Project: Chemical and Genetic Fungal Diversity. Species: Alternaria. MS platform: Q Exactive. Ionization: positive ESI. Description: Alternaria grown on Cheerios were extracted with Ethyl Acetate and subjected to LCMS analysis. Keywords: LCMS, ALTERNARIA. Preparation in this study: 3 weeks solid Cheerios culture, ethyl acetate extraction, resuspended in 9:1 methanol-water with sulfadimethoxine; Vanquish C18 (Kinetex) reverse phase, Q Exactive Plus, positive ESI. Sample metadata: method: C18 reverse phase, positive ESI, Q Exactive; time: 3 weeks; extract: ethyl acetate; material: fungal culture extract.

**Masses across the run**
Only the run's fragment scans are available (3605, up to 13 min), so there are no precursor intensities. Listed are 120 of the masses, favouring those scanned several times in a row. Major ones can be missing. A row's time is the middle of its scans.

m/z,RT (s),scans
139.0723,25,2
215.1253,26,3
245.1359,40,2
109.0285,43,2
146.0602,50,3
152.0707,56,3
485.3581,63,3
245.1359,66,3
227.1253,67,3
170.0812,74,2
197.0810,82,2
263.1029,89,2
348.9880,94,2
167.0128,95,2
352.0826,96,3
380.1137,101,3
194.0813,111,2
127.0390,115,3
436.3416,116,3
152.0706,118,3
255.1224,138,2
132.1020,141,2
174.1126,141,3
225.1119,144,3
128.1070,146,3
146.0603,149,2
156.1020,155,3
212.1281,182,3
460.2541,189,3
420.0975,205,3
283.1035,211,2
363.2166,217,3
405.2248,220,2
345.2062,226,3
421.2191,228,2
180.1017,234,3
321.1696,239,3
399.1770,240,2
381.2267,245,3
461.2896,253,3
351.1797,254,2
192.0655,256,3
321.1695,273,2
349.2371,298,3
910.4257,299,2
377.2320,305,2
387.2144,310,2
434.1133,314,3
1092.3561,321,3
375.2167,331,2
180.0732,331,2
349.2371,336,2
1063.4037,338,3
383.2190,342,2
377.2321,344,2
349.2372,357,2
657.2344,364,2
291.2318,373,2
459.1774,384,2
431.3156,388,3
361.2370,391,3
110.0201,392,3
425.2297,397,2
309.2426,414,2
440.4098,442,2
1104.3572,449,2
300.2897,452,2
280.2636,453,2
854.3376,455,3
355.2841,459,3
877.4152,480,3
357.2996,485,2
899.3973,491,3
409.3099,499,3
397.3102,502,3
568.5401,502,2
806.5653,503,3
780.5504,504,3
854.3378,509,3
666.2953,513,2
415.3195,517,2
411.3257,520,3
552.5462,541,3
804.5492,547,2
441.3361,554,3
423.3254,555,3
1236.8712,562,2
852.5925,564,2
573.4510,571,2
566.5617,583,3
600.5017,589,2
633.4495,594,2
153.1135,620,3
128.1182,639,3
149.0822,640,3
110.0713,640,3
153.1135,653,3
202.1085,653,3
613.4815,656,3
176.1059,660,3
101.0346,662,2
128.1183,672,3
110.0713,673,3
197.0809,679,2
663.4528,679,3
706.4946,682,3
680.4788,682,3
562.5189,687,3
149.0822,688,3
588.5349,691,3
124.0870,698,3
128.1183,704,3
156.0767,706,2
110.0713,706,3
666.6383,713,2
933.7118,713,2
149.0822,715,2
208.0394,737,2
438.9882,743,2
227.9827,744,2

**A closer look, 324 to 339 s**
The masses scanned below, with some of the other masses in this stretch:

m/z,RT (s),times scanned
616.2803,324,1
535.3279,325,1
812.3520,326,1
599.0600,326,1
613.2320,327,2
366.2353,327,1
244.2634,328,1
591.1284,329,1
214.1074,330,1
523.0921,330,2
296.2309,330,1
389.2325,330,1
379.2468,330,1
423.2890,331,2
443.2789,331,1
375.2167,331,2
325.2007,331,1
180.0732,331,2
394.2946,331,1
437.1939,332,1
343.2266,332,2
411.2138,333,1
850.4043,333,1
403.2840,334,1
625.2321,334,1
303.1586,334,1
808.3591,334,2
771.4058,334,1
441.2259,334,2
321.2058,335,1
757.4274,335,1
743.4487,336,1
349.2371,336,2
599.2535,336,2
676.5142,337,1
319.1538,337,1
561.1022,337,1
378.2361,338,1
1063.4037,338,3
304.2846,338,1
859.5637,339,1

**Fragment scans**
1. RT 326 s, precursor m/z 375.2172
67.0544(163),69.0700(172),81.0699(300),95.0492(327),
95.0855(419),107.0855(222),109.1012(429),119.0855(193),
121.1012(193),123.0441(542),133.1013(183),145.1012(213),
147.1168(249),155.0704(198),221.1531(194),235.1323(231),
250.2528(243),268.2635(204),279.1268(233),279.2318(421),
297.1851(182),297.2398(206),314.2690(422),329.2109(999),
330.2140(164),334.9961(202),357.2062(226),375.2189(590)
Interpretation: Ion C22H31O5+, likely [M+H]+ of C22H30O5; structure open. Likely class: Prenol lipids.
Annotated peaks:
- 67.0544 C5H7+
- 69.0700 C5H9+
- 81.0699 C6H9+
- 95.0492 C6H7O+
- 95.0855 C7H11+
- 107.0855 C8H11+
- 109.1012 C8H13+
- 119.0855 C9H11+
- 123.0441 C7H7O2+
- 133.1013 C10H13+
- 145.1012 C11H13+
- 147.1168 C11H15+
- 155.0704 C8H11O3+
- 221.1531 C14H21O2+
- 235.1323 C14H19O3+
- 297.1851 C20H25O2+ loss of C2H6O3
- 329.2109 C21H29O3+ loss of CH2O2
- 357.2062 C22H29O4+ loss of H2O
- 375.2189 C22H31O5+ precursor

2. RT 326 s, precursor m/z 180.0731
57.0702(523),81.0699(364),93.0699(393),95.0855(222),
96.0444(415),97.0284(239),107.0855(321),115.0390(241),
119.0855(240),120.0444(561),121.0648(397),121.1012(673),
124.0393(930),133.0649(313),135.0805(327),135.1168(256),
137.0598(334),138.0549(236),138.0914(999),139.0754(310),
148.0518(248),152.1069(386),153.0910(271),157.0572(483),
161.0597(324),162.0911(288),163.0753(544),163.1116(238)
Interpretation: By mass alone: 119.0855 C9H11+, 107.0855 C8H11+, 97.0284 C5H5O2+, 96.0444 C5H6NO+, 57.0702 C4H9+.

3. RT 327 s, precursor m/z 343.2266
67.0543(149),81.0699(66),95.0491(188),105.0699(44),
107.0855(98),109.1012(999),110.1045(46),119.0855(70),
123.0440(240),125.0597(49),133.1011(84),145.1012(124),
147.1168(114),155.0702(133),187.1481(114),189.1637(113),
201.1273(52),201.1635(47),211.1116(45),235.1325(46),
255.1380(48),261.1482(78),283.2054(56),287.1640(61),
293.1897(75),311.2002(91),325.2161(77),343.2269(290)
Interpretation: The ion is C22H31O3+. Likely class: Prenol lipids.
Annotated peaks:
- 67.0543 C5H7+
- 81.0699 C6H9+
- 95.0491 C6H7O+
- 105.0699 C8H9+
- 107.0855 C8H11+
- 109.1012 C8H13+
- 119.0855 C9H11+
- 123.0440 C7H7O2+
- 125.0597 C7H9O2+
- 133.1011 C10H13+
- 145.1012 C11H13+
- 147.1168 C11H15+
- 155.0702 C8H11O3+
- 187.1481 C14H19+
- 189.1637 C14H21+
- 201.1273 C14H17O+
- 201.1635 C15H21+
- 211.1116 C15H15O+
- 235.1325 C14H19O3+
- 255.1380 C17H19O2+ loss of C5H12O
- 261.1482 C16H21O3+ loss of C6H10
- 283.2054 C20H27O+ loss of C2H4O2
- 287.1640 C18H23O3+ loss of C4H8
- 293.1897 C21H25O+
- 311.2002 C21H27O2+ loss of CH4O
- 325.2161 C22H29O2+ loss of H2O
- 343.2269 C22H31O3+ precursor

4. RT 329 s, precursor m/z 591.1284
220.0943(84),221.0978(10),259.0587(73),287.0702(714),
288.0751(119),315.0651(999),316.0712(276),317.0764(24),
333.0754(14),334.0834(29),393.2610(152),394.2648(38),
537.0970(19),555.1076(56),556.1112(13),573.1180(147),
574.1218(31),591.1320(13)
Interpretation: Ion C34H23O10+, likely [M+H]+ of C34H22O10; structure open.
Annotated peaks:
- 287.0702 C19H11O3+
- 315.0651 C20H11O4+
- 555.1076 C34H19O8+ loss of 2 H2O
- 573.1180 C34H21O9+ loss of H2O
- 591.1320 C34H23O10+ precursor

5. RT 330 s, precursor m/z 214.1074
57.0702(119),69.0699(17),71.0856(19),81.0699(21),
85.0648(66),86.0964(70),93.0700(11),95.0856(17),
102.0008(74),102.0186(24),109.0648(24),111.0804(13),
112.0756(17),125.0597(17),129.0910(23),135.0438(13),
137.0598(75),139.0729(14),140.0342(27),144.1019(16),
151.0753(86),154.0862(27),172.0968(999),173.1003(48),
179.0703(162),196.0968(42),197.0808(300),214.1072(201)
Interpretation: The ion is C10H16NO4+.
Annotated peaks:
- 57.0702 C4H9+
- 85.0648 C5H9O+
- 86.0964 C5H12N+
- 137.0598 C8H9O2+ loss of C2H7NO2
- 151.0753 C9H11O2+ loss of CH5NO2
- 172.0968 C8H14NO3+ loss of C2H2O
- 179.0703 C10H11O3+ loss of H2O + NH3
- 196.0968 C10H14NO3+ loss of H2O
- 197.0808 C10H13O4+ loss of NH3
- 214.1072 C10H16NO4+ precursor

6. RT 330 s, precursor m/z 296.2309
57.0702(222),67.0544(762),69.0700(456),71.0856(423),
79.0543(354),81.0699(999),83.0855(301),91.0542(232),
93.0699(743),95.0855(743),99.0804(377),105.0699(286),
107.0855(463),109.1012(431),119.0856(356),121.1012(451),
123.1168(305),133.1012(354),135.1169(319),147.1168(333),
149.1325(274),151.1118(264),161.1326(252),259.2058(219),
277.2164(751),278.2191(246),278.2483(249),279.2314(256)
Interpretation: Ion formula probably C18H31O3+. What was isolated is the M+1 isotope of that ion.

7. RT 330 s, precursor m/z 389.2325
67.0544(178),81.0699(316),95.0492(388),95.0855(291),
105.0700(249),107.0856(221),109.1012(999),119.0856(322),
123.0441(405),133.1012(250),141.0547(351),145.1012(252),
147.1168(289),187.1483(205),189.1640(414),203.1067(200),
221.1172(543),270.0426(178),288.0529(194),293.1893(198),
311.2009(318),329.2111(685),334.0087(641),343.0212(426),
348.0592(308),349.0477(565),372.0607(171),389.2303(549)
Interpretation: Ion C23H33O5+, likely [M+H]+ of C23H32O5; structure open. Likely class: Prenol lipids.
Possible structures for C23H32O5 [M+H]+ (probability):
- Tricycloalternarene b, CC(=O)OCC(C)=CCCC(C)C1=CCC2(C)OC3=C(CC12)C(=O)C(O)CC3: 0.11
- CC(=O)OC(C)(C)C=CCC(C)C1=CCC2(C)OC3=C(CC12)C(=O)C(O)CC3 (in silico): 0.04
- CC(=O)OCC(C)=CCCC(C)C1=CCC2(C)OC3=C(CC12)C(=O)CCC3O (in silico): 0.04
- something else: 0.81
Annotated peaks:
- 67.0544 C5H7+
- 81.0699 C6H9+
- 95.0492 C6H7O+
- 95.0855 C7H11+
- 105.0700 C8H9+
- 107.0856 C8H11+
- 109.1012 C8H13+
- 119.0856 C9H11+
- 123.0441 C7H7O2+
- 133.1012 C10H13+
- 141.0547 C7H9O3+
- 145.1012 C11H13+
- 147.1168 C11H15+
- 187.1483 C14H19+
- 189.1640 C14H21+
- 203.1067 C13H15O2+
- 221.1172 C13H17O3+
- 293.1893 C21H25O+
- 311.2009 C21H27O2+ loss of C2H6O3
- 329.2111 C21H29O3+ loss of C2H4O2
- 389.2303 C23H33O5+ precursor

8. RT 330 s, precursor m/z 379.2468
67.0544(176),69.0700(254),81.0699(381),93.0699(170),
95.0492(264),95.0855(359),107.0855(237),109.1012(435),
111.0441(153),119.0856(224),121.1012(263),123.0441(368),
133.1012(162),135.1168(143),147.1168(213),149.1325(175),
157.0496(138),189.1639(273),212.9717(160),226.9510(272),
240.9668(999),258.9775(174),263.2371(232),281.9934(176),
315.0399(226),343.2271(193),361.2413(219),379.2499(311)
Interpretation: Ion formula probably C22H35O5+. A better scan would help confirm this.
Annotated peaks:
- 67.0544 C5H7+
- 69.0700 C5H9+
- 81.0699 C6H9+
- 93.0699 C7H9+
- 95.0492 C6H7O+
- 95.0855 C7H11+
- 107.0855 C8H11+
- 109.1012 C8H13+
- 111.0441 C6H7O2+
- 119.0856 C9H11+
- 123.0441 C7H7O2+
- 133.1012 C10H13+
- 135.1168 C10H15+
- 147.1168 C11H15+
- 149.1325 C11H17+
- 157.0496 C7H9O4+
- 189.1639 C14H21+
- 263.2371 C18H31O+
- 343.2271 C22H31O3+ loss of 2 H2O
- 379.2499 C22H35O5+ precursor

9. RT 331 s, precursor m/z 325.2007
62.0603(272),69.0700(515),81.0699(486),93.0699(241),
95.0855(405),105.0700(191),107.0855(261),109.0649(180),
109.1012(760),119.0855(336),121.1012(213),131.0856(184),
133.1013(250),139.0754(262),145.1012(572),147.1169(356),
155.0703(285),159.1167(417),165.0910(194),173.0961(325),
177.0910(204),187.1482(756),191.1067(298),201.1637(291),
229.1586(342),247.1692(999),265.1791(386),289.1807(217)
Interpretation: Ion C18H29O5+, likely [M+H]+ of C18H28O5; structure open.
Annotated peaks:
- 69.0700 C5H9+
- 81.0699 C6H9+
- 93.0699 C7H9+
- 95.0855 C7H11+
- 105.0700 C8H9+
- 107.0855 C8H11+
- 109.0649 C7H9O+
- 109.1012 C8H13+
- 119.0855 C9H11+
- 131.0856 C10H11+
- 133.1013 C10H13+
- 139.0754 C8H11O2+
- 145.1012 C11H13+
- 147.1169 C11H15+
- 155.0703 C8H11O3+
- 159.1167 C12H15+
- 165.0910 C10H13O2+
- 173.0961 C12H13O+
- 177.0910 C11H13O2+
- 187.1482 C14H19+
- 191.1067 C12H15O2+
- 201.1637 C15H21+
- 229.1586 C16H21O+
- 247.1692 C16H23O2+ loss of C2H6O3
- 265.1791 C16H25O3+ loss of C2H4O2
- 289.1807 C18H25O3+ loss of 2 H2O

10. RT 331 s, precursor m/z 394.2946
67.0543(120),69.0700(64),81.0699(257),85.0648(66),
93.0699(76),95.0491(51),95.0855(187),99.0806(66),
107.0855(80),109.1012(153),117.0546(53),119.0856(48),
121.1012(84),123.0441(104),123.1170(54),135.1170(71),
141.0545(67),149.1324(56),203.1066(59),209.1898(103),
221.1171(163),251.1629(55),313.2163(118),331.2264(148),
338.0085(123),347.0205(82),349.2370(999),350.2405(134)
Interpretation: Ion formula probably C23H40NO4+.
Annotated peaks:
- 67.0543 C5H7+
- 69.0700 C5H9+
- 81.0699 C6H9+
- 85.0648 C5H9O+
- 93.0699 C7H9+
- 95.0491 C6H7O+
- 95.0855 C7H11+
- 99.0806 C6H11O+
- 107.0855 C8H11+
- 109.1012 C8H13+
- 117.0546 C5H9O3+
- 119.0856 C9H11+
- 123.0441 C7H7O2+
- 123.1170 C9H15+
- 135.1170 C10H15+
- 141.0545 C7H9O3+
- 149.1324 C11H17+
- 203.1066 C13H15O2+
- 209.1898 C14H25O+
- 221.1171 C13H17O3+
- 313.2163 C21H29O2+
- 331.2264 C21H31O3+
- 349.2370 C21H33O4+ loss of C2H7N

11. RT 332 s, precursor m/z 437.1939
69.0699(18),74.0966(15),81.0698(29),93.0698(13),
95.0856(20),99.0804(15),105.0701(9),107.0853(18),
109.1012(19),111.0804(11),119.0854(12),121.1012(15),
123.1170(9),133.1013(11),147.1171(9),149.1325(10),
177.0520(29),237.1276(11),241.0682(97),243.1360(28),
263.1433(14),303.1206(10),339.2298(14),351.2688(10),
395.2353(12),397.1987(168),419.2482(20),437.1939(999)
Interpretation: Ion C24H30NaO6+, likely [M+Na]+ of C24H30O6; structure open.
Annotated peaks:
- 69.0699 C5H9+
- 81.0698 C6H9+
- 93.0698 C7H9+
- 95.0856 C7H11+
- 99.0804 C6H11O+
- 105.0701 C8H9+
- 107.0853 C8H11+
- 109.1012 C8H13+
- 111.0804 C7H11O+
- 119.0854 C9H11+
- 123.1170 C9H15+
- 133.1013 C10H13+
- 147.1171 C11H15+
- 149.1325 C11H17+
- 177.0520 C8H10NaO3+
- 237.1276 C17H17O+
- 241.0682 C9H14NaO6+
- 243.1360 C14H20NaO2+
- 263.1433 C19H19O+
- 303.1206 C15H20NaO5+
- 437.1939 C24H30NaO6+ precursor

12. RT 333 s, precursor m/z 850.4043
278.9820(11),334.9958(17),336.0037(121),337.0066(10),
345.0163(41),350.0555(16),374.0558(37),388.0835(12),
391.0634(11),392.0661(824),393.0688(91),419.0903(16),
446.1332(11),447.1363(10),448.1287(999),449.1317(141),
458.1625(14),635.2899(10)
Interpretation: Ion formula probably C46H60NO14+. This ion alone may not settle the call.

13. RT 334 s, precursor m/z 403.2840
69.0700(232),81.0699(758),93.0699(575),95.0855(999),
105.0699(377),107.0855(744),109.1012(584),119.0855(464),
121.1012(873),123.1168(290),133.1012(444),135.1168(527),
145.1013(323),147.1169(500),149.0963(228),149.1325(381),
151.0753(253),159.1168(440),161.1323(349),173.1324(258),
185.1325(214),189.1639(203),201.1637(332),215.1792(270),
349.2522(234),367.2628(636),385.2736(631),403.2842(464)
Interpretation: Tentatively terpestacin, CC1=CCC2(C)C(=O)C(O)=C(C(C)CO)C2CC=C(C)C(O)CCC(C)=CCC1 (C25H38O4, [M+H]+).
Possible structures for C25H38O4 [M+H]+ (probability):
- terpestacin, CC1=CCC2(C)C(=O)C(O)=C(C(C)CO)C2CC=C(C)C(O)CCC(C)=CCC1: 0.51
- something else: 0.49
Annotated peaks:
- 69.0700 C5H9+
- 81.0699 C6H9+
- 93.0699 C7H9+
- 95.0855 C7H11+
- 105.0699 C8H9+
- 107.0855 C8H11+
- 109.1012 C8H13+
- 119.0855 C9H11+
- 123.1168 C9H15+
- 133.1012 C10H13+
- 135.1168 C10H15+
- 145.1013 C11H13+
- 147.1169 C11H15+
- 149.0963 C10H13O+
- 149.1325 C11H17+
- 151.0753 C9H11O2+
- 159.1168 C12H15+
- 161.1323 C12H17+
- 173.1324 C13H17+
- 185.1325 C14H17+
- 189.1639 C14H21+
- 201.1637 C15H21+
- 215.1792 C16H23+
- 349.2522 C25H33O+ loss of 3 H2O
- 367.2628 C25H35O2+ loss of 2 H2O
- 385.2736 C25H37O3+ loss of H2O
- 403.2842 C25H39O4+ precursor

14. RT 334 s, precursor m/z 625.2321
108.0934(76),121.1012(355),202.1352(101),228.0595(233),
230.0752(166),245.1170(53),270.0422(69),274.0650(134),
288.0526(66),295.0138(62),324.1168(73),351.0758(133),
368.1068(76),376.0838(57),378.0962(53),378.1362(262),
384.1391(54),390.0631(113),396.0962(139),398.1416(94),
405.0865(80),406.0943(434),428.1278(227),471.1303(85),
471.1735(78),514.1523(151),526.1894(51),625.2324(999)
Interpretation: Unassigned.

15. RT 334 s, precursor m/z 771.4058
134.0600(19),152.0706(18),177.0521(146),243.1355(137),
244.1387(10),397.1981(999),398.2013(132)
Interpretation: Appears at about the same time as scan 1, and together they fit one molecule, C22H30O5, as [M+H]+ there and [2M+Na]+ here. That would make the ion C44H60NaO10+.
Annotated peaks:
- 177.0521 C8H10NaO3+
- 243.1355 C14H20NaO2+
- 397.1981 C22H30NaO5+

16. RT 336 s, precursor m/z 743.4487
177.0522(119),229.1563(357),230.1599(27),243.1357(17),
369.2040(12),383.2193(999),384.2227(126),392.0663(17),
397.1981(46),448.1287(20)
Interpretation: Ion formula probably C44H64NaO8+.
Annotated peaks:
- 177.0522 C8H10NaO3+
- 229.1563 C14H22NaO+
- 383.2193 C22H32NaO4+
- 397.1981 C22H30NaO5+

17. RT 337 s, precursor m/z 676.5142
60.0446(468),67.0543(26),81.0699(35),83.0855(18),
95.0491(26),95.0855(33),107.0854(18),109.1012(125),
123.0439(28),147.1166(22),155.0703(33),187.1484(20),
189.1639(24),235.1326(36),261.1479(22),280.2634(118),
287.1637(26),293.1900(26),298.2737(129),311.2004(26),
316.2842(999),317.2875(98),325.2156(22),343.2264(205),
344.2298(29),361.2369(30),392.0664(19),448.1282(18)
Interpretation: Formula candidates: C40H70NO7+, score 0.90. Top candidate: [M+H]+ of C40H69NO7. Under C40H70NO7+: assigned ions: 343.2264 C22H31O3+, 316.2842 C18H38NO3+, 298.2737 C18H36NO2+, 280.2634 C18H34NO+, 109.1012 C8H13+, 60.0446 C2H6NO+.

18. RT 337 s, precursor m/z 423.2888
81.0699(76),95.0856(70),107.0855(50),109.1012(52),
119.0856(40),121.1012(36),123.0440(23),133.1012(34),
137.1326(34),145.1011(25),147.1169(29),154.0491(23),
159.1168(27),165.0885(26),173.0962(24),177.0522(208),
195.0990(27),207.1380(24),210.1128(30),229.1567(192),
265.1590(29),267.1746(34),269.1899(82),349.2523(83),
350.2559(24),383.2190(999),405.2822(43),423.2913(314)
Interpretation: Ion formula probably C28H39O3+. A better scan would help confirm this. Some main peaks are unassigned, so the spectrum may be mixed.

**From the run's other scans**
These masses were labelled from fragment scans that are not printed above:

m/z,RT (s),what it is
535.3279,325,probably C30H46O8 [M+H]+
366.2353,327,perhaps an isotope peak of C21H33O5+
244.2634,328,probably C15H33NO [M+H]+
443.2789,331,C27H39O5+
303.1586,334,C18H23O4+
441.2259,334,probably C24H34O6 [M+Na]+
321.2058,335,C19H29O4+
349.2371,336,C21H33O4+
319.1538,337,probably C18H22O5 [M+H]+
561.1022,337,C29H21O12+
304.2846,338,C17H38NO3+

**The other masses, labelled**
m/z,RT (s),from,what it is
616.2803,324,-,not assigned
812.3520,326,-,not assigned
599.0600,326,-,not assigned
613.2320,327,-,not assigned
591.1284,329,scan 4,probably C34H22O10 [M+H]+
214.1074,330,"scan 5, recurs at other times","C10H16NO4+ (perhaps background, or a peak's tail)"
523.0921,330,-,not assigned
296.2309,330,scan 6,perhaps an isotope peak of C18H31O3+
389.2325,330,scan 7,probably C23H32O5 [M+H]+
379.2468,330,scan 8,tentatively C22H35O5+
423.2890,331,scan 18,tentatively C28H39O3+ (the spectrum may be mixed)
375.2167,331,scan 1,probably C22H30O5 [M+H]+
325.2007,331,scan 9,probably C18H28O5 [M+H]+
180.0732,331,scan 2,not assigned
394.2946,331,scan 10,tentatively C23H40NO4+
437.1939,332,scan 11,probably C24H30O6 [M+Na]+
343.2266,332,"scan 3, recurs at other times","C22H31O3+ (perhaps background, or a peak's tail)"
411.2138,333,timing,probably [M+Na]+ of the molecule that gives 389.2325 (C23H32O5)
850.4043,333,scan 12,tentatively C46H60NO14+
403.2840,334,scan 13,"tentatively terpestacin, C25H38O4 [M+H]+"
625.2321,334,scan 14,not assigned
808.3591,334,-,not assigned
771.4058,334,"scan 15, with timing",probably [2M+Na]+ of the molecule that gives 375.2167 (C22H30O5)
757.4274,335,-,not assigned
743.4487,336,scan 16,tentatively C44H64NaO8+
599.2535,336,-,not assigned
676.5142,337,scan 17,not assigned
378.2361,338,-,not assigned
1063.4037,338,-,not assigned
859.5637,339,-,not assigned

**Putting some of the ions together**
- At 330 s, 2 masses probably come from one molecule, C23H32O5: 389.2325 [M+H]+ and 411.2138 [M+Na]+.
- At 331 s, 2 masses probably come from one molecule, C22H30O5: 375.2167 [M+H]+ and 771.4058 [2M+Na]+.